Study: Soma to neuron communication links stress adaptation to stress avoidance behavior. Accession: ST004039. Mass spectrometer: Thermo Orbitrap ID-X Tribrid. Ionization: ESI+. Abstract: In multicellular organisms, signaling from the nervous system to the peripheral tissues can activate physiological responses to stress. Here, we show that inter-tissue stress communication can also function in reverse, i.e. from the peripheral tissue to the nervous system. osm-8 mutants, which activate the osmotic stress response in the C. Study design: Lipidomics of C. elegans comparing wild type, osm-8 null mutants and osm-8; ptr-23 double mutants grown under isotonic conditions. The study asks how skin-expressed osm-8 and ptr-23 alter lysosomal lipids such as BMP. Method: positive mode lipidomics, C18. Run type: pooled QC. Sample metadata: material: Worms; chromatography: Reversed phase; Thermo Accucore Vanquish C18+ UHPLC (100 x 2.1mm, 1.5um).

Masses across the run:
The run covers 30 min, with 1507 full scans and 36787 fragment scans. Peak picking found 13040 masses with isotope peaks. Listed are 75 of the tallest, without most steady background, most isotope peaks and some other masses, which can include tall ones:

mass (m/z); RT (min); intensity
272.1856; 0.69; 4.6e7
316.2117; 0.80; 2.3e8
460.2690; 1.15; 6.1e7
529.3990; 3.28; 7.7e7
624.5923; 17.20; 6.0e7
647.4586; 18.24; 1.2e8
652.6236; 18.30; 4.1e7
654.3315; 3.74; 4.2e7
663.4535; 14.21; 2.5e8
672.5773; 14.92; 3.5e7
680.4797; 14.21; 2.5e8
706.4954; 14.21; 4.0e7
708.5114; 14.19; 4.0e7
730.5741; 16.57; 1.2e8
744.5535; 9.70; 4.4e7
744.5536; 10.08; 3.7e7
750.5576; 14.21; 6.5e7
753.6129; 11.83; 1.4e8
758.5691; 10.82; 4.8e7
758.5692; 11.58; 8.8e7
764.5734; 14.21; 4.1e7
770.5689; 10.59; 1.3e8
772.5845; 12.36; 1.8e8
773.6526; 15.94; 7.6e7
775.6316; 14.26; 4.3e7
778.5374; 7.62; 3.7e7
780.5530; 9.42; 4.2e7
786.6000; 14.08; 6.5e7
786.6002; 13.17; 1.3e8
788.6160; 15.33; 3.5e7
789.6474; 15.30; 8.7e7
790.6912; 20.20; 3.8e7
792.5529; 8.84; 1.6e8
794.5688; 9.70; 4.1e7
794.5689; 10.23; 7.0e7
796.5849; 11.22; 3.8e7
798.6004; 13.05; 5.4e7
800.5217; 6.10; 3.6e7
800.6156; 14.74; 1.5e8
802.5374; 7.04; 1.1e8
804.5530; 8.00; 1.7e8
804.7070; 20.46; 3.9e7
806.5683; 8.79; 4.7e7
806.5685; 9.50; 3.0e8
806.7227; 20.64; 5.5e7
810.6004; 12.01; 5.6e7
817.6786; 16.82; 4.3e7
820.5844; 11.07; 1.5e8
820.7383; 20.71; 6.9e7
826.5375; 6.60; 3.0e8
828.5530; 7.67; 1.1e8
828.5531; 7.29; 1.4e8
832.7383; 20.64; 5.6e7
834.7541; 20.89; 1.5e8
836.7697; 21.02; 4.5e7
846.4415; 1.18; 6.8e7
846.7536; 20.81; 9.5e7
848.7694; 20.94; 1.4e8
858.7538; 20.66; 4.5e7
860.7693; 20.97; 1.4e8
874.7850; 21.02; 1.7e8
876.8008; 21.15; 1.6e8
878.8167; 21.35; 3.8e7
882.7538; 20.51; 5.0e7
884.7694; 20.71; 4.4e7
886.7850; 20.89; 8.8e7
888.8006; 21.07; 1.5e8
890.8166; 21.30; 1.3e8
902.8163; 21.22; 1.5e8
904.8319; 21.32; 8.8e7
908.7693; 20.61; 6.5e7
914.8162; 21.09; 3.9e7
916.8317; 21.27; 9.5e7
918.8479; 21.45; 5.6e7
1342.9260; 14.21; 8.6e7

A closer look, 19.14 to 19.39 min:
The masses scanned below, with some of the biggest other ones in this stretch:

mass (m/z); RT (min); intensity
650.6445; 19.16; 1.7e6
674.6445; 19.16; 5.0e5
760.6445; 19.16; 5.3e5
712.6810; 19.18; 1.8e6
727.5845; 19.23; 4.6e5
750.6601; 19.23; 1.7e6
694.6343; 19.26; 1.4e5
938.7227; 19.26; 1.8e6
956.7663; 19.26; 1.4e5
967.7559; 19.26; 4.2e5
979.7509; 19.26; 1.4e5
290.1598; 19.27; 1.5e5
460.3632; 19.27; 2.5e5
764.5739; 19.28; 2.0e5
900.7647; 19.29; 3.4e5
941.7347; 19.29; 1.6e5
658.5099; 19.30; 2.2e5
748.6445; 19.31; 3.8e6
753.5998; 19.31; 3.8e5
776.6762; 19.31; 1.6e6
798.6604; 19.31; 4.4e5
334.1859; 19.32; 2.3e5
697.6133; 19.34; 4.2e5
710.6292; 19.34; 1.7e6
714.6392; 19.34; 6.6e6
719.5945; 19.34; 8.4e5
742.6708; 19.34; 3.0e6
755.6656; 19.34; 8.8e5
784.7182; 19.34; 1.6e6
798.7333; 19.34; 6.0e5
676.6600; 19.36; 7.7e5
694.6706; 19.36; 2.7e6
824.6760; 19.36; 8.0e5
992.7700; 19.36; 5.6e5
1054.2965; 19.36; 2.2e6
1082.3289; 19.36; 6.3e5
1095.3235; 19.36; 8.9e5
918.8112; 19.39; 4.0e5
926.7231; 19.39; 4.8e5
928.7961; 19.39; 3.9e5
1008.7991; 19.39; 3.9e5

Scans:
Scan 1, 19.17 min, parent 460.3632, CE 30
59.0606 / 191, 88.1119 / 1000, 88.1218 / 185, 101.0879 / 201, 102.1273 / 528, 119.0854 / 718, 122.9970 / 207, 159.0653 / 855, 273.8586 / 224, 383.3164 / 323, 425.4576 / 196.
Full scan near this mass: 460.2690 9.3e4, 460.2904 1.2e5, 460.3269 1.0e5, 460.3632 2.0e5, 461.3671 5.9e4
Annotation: Ion formula probably C25H50NO6+. The spectrum may be mixed.
Assigned peaks:
119.0854 C9H11+
159.0653 C7H11O4+

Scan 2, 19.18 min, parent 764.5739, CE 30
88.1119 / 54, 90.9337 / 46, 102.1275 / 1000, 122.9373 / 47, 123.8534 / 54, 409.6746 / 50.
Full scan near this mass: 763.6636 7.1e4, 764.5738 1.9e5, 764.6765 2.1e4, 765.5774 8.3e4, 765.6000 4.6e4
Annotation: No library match. Formula: undetermined. Low-mass fragments fit 102.1275 C6H16N+, 88.1119 C5H14N+.

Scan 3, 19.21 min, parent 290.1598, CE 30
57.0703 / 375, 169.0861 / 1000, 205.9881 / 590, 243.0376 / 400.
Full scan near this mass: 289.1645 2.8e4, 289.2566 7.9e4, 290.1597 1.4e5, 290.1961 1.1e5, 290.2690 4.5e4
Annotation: Ion formula probably C13H24NO6+. The spectrum may be mixed.
Candidates, with the chance of each:
0.09 diethyl 2-[(2S)-4-methyl-1-nitropentan-2-yl]propanedioate, CCOC(=O)C(C(=O)OCC)C(CC(C)C)C[N+](=O)[O-] as [M+H]+
0.04 CC(C)(C)C(=O)OCC1OC(=O)C2C(O)C(O)C12C as [M+NH4]+
0.87 not listed
Assigned peaks:
57.0703 C4H9+
169.0861 C9H13O3+

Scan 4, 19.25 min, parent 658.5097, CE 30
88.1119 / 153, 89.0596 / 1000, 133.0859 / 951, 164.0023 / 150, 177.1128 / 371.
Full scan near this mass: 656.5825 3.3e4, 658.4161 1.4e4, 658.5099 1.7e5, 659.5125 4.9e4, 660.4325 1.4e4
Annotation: Ion formula probably C33H72NO11+. Likely class: Organooxygen compounds.
Candidates for C33H68O11 [M+NH4]+, with the chance of each:
0.16 C13-Alcohol-10-ethoxylate, CCCCCCCCCCCCCOCCOCCOCCOCCOCCOCCOCCOCCOCCOCCO
0.84 not listed
Assigned peaks:
89.0596 C4H9O2+
133.0859 C6H13O3+
177.1128 C8H17O4+

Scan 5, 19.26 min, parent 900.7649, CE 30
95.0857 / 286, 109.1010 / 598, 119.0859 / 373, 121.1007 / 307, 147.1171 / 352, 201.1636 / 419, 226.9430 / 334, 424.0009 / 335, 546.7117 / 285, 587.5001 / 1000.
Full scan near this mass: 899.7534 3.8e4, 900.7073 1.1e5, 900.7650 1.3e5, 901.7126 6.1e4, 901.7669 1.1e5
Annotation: Ion formula probably C56H102NO7+.
Candidates for C56H98O7 [M+NH4]+, with the chance of each:
0.10 CCCCCCCCCCCCCCCCCCCCCC(=O)OCC1OC(OC2CCC3(C)C(=CCC4C3CCC3(C)C(C(C)C=CC(C)C(C)C)CCC43)C2)C(O)C(O)C1O
0.04 CCCCCCCCCC=CCCCCCCCCCC(=O)OCC1OC(OC2CCC3(C)C(=CCC4C3CCC3(C)C(C(C)CCC(CC)C(C)C)CCC43)C2)C(O)C(O)C1O
0.03 CCCCCCCCCCCCCCCCCCCCC(=O)OCC1OC(OC2CCC3(C)C(=CCC4C3CCC3(C)C(C(C)C=CC(CC)C(C)C)CCC43)C2)C(O)C(O)C1O
0.03 CCCCCCCCC=CCCCCCCCCCCCC(=O)OCC1OC(OC2CCC3(C)C(=CCC4C3CCC3(C)C(C(C)CCC(C)C(C)C)CCC43)C2)C(O)C(O)C1O
0.80 not listed
Assigned peaks:
95.0857 C7H11+
109.1010 C8H13+
119.0859 C9H11+
121.1007 C9H13+
147.1171 C11H15+
201.1636 C15H21+

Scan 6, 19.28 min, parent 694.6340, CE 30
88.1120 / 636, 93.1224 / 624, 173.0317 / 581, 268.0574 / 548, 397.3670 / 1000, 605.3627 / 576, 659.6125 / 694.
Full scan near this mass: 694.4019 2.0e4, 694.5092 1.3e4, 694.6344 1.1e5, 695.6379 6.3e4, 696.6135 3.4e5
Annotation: Ion formula probably C43H84NO5+. This scan alone may not settle the call. Much of the strong signal is not assigned to this ion.

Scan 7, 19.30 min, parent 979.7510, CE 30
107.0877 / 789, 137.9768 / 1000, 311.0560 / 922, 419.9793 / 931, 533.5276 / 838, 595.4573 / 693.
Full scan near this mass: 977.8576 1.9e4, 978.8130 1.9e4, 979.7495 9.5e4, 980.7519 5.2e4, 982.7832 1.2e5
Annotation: Ion formula probably C63H99N2O6+. This ion alone may not settle the call. Much of the strong signal is not assigned to this ion.

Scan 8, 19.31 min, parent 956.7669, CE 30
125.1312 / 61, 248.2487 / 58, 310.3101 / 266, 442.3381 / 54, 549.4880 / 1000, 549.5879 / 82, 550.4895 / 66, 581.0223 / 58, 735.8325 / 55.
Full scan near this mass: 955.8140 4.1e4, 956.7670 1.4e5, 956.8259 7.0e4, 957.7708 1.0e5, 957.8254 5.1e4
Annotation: [M+H]+ of C55H106NO9P; a weak lead is CCCCCCCCC=CCCCCCCCC(=O)OCC(COP(=O)(O)OCCNC(=O)CCCCCCCCCCCCCCCCC)OC(=O)CCCCCCCCCCCCC or something close to it. Likely class: Glycerophospholipids.
Assigned peaks:
310.3101 C20H40NO+
549.4880 C35H65O4+

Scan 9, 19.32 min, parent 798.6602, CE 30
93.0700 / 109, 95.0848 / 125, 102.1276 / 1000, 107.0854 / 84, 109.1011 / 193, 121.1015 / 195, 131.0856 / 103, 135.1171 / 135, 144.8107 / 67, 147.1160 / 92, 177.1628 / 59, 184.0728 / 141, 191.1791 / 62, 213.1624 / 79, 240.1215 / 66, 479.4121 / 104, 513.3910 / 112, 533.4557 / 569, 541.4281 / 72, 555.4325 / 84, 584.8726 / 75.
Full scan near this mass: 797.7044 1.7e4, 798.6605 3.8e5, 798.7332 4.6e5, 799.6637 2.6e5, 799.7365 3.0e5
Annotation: The ion is C50H88NO6+. Likely class: Glycerolipids.
Assigned peaks:
93.0700 C7H9+
95.0848 C7H11+
107.0854 C8H11+
109.1011 C8H13+
121.1015 C9H13+
131.0856 C10H11+
135.1171 C10H15+
147.1160 C11H15+
177.1628 C13H21+
191.1791 C14H23+
213.1624 C16H21+
479.4121 C33H53NO+•
533.4557 C34H61O4+

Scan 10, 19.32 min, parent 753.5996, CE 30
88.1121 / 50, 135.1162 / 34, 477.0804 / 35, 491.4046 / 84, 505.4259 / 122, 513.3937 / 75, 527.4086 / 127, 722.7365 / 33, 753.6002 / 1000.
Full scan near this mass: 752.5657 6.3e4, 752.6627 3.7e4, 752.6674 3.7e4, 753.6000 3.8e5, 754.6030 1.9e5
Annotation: Ion formula probably C46H82NaO6+.

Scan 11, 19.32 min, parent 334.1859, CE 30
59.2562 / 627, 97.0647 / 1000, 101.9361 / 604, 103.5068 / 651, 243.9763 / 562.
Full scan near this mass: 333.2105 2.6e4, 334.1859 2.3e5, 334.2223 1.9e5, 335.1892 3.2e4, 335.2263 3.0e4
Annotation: The ion is C15H28NO7+. This scan alone may not settle the call. Much of the strong signal is not assigned to this ion.

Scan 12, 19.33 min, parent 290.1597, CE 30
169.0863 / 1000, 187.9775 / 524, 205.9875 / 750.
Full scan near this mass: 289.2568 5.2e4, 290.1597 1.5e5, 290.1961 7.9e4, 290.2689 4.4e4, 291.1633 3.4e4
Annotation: Ion formula probably C13H24NO6+.

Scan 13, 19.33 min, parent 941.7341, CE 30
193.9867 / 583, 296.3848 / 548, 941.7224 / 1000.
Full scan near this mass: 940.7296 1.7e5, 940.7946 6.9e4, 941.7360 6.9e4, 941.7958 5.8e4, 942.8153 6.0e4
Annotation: Ion formula probably C60H97N2O6+. This ion alone may not settle the call. Much of the strong signal is not assigned to this ion.

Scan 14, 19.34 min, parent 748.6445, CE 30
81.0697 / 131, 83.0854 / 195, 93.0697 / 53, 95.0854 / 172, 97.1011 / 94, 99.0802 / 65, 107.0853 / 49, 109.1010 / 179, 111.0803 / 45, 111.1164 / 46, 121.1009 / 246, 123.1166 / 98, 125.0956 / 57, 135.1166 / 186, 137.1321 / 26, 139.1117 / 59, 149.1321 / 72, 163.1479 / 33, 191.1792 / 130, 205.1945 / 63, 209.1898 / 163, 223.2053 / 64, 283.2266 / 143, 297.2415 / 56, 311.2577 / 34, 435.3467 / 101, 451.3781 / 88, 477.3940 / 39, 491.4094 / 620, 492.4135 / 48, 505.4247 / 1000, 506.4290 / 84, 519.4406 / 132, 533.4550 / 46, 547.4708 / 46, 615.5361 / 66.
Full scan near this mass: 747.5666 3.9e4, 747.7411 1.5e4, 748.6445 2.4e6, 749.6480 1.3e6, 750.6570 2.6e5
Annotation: Lipid: TG 43:3 (C46H82O6, [M+NH4]+). Only the total of carbons and double bonds is known.
Assigned peaks:
81.0697 C6H9+
83.0854 C6H11+
93.0697 C7H9+
95.0854 C7H11+
97.1011 C7H13+
99.0802 C6H11O+
107.0853 C8H11+
109.1010 C8H13+
111.0803 C7H11O+
111.1164 C8H15+
121.1009 C9H13+
123.1166 C9H15+
125.0956 C8H13O+
135.1166 C10H15+
139.1117 C9H15O+
149.1321 C11H17+
191.1792 C14H23+
205.1945 C15H25+
209.1898 C14H25O+
223.2053 C15H27O+
283.2266 C17H31O3+
297.2415 C18H33O3+
435.3467 C27H47O4+
451.3781 C28H51O4+
491.4094 C31H55O4+
505.4247 C32H57O4+
519.4406 C33H59O4+
533.4550 C34H61O4+
547.4708 C35H63O4+

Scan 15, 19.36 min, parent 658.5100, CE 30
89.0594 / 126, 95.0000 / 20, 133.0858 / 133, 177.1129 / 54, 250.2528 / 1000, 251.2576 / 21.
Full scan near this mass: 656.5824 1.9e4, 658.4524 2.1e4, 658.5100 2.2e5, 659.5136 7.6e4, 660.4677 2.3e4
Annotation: The ion is C33H72NO11+. Likely class: Organooxygen compounds. This scan alone may not settle the call.
Assigned peaks:
89.0594 C4H9O2+
133.0858 C6H13O3+
250.2528 C17H32N+

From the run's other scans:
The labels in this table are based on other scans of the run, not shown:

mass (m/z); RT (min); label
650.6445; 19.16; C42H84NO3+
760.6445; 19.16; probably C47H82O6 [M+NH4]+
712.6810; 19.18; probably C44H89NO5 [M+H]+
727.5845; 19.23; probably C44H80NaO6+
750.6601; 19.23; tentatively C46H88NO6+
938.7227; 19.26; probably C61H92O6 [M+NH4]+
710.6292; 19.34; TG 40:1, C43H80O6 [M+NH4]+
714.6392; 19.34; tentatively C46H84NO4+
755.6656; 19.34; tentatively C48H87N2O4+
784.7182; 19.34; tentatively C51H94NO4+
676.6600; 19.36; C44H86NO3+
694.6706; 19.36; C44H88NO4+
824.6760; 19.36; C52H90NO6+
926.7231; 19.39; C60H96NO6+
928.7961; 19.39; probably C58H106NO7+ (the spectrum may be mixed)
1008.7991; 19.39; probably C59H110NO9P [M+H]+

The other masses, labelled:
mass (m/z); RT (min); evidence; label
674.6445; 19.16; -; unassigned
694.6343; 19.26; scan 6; tentatively C43H84NO5+ (the spectrum may be mixed)
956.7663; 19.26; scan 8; tentatively CCCCCCCCC=CCCCCCCCC(=O)OCC(COP(=O)(O)OCCNC(=O)CCCCCCCCCCCCCCCCC)OC(=O)CCCCCCCCCCCCC or an isomer, C55H106NO9P [M+H]+
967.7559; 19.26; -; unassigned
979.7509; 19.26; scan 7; tentatively C63H99N2O6+ (the spectrum may be mixed)
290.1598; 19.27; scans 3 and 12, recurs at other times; tentatively C13H24NO6+ (the spectrum may be mixed) (perhaps background, or a peak's tail)
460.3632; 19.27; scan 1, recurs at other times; tentatively C25H50NO6+ (the spectrum may be mixed) (perhaps background, or a peak's tail)
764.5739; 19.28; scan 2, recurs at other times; unassigned (perhaps background, or a peak's tail)
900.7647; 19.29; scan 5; tentatively C56H102NO7+
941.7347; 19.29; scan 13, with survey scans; probably an isotope peak of 938.7227, and not the ion that its scan alone suggests
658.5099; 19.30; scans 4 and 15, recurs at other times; tentatively C33H72NO11+ (perhaps background, or a peak's tail)
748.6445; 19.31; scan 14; TG 43:3, C46H82O6 [M+NH4]+
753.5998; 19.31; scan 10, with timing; probably [M+Na]+ of the molecule that gives 748.6445 (TG 43:3)
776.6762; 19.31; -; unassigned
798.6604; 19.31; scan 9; C50H88NO6+
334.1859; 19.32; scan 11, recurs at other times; probably C15H28NO7+ (the spectrum may be mixed) (perhaps background, or a peak's tail)
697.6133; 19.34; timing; probably [M+H]+ of the molecule that gives 714.6392 (tentatively C46H80O4)
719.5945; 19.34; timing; probably [M+Na]+ of the molecule that gives 714.6392 (tentatively C46H80O4)
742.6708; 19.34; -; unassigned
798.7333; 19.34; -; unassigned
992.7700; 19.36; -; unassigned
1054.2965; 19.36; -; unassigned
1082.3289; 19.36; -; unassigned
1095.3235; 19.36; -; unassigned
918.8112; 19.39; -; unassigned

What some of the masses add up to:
- At 19.31 min, 2 masses probably come from one molecule, TG 43:3 (C46H82O6): 748.6445 [M+NH4]+ and 753.5998 [M+Na]+.
- At 19.34 min, 3 masses probably come from one molecule, C46H80O4: 714.6392 [M+NH4]+, 697.6133 [M+H]+ and 719.5945 [M+Na]+.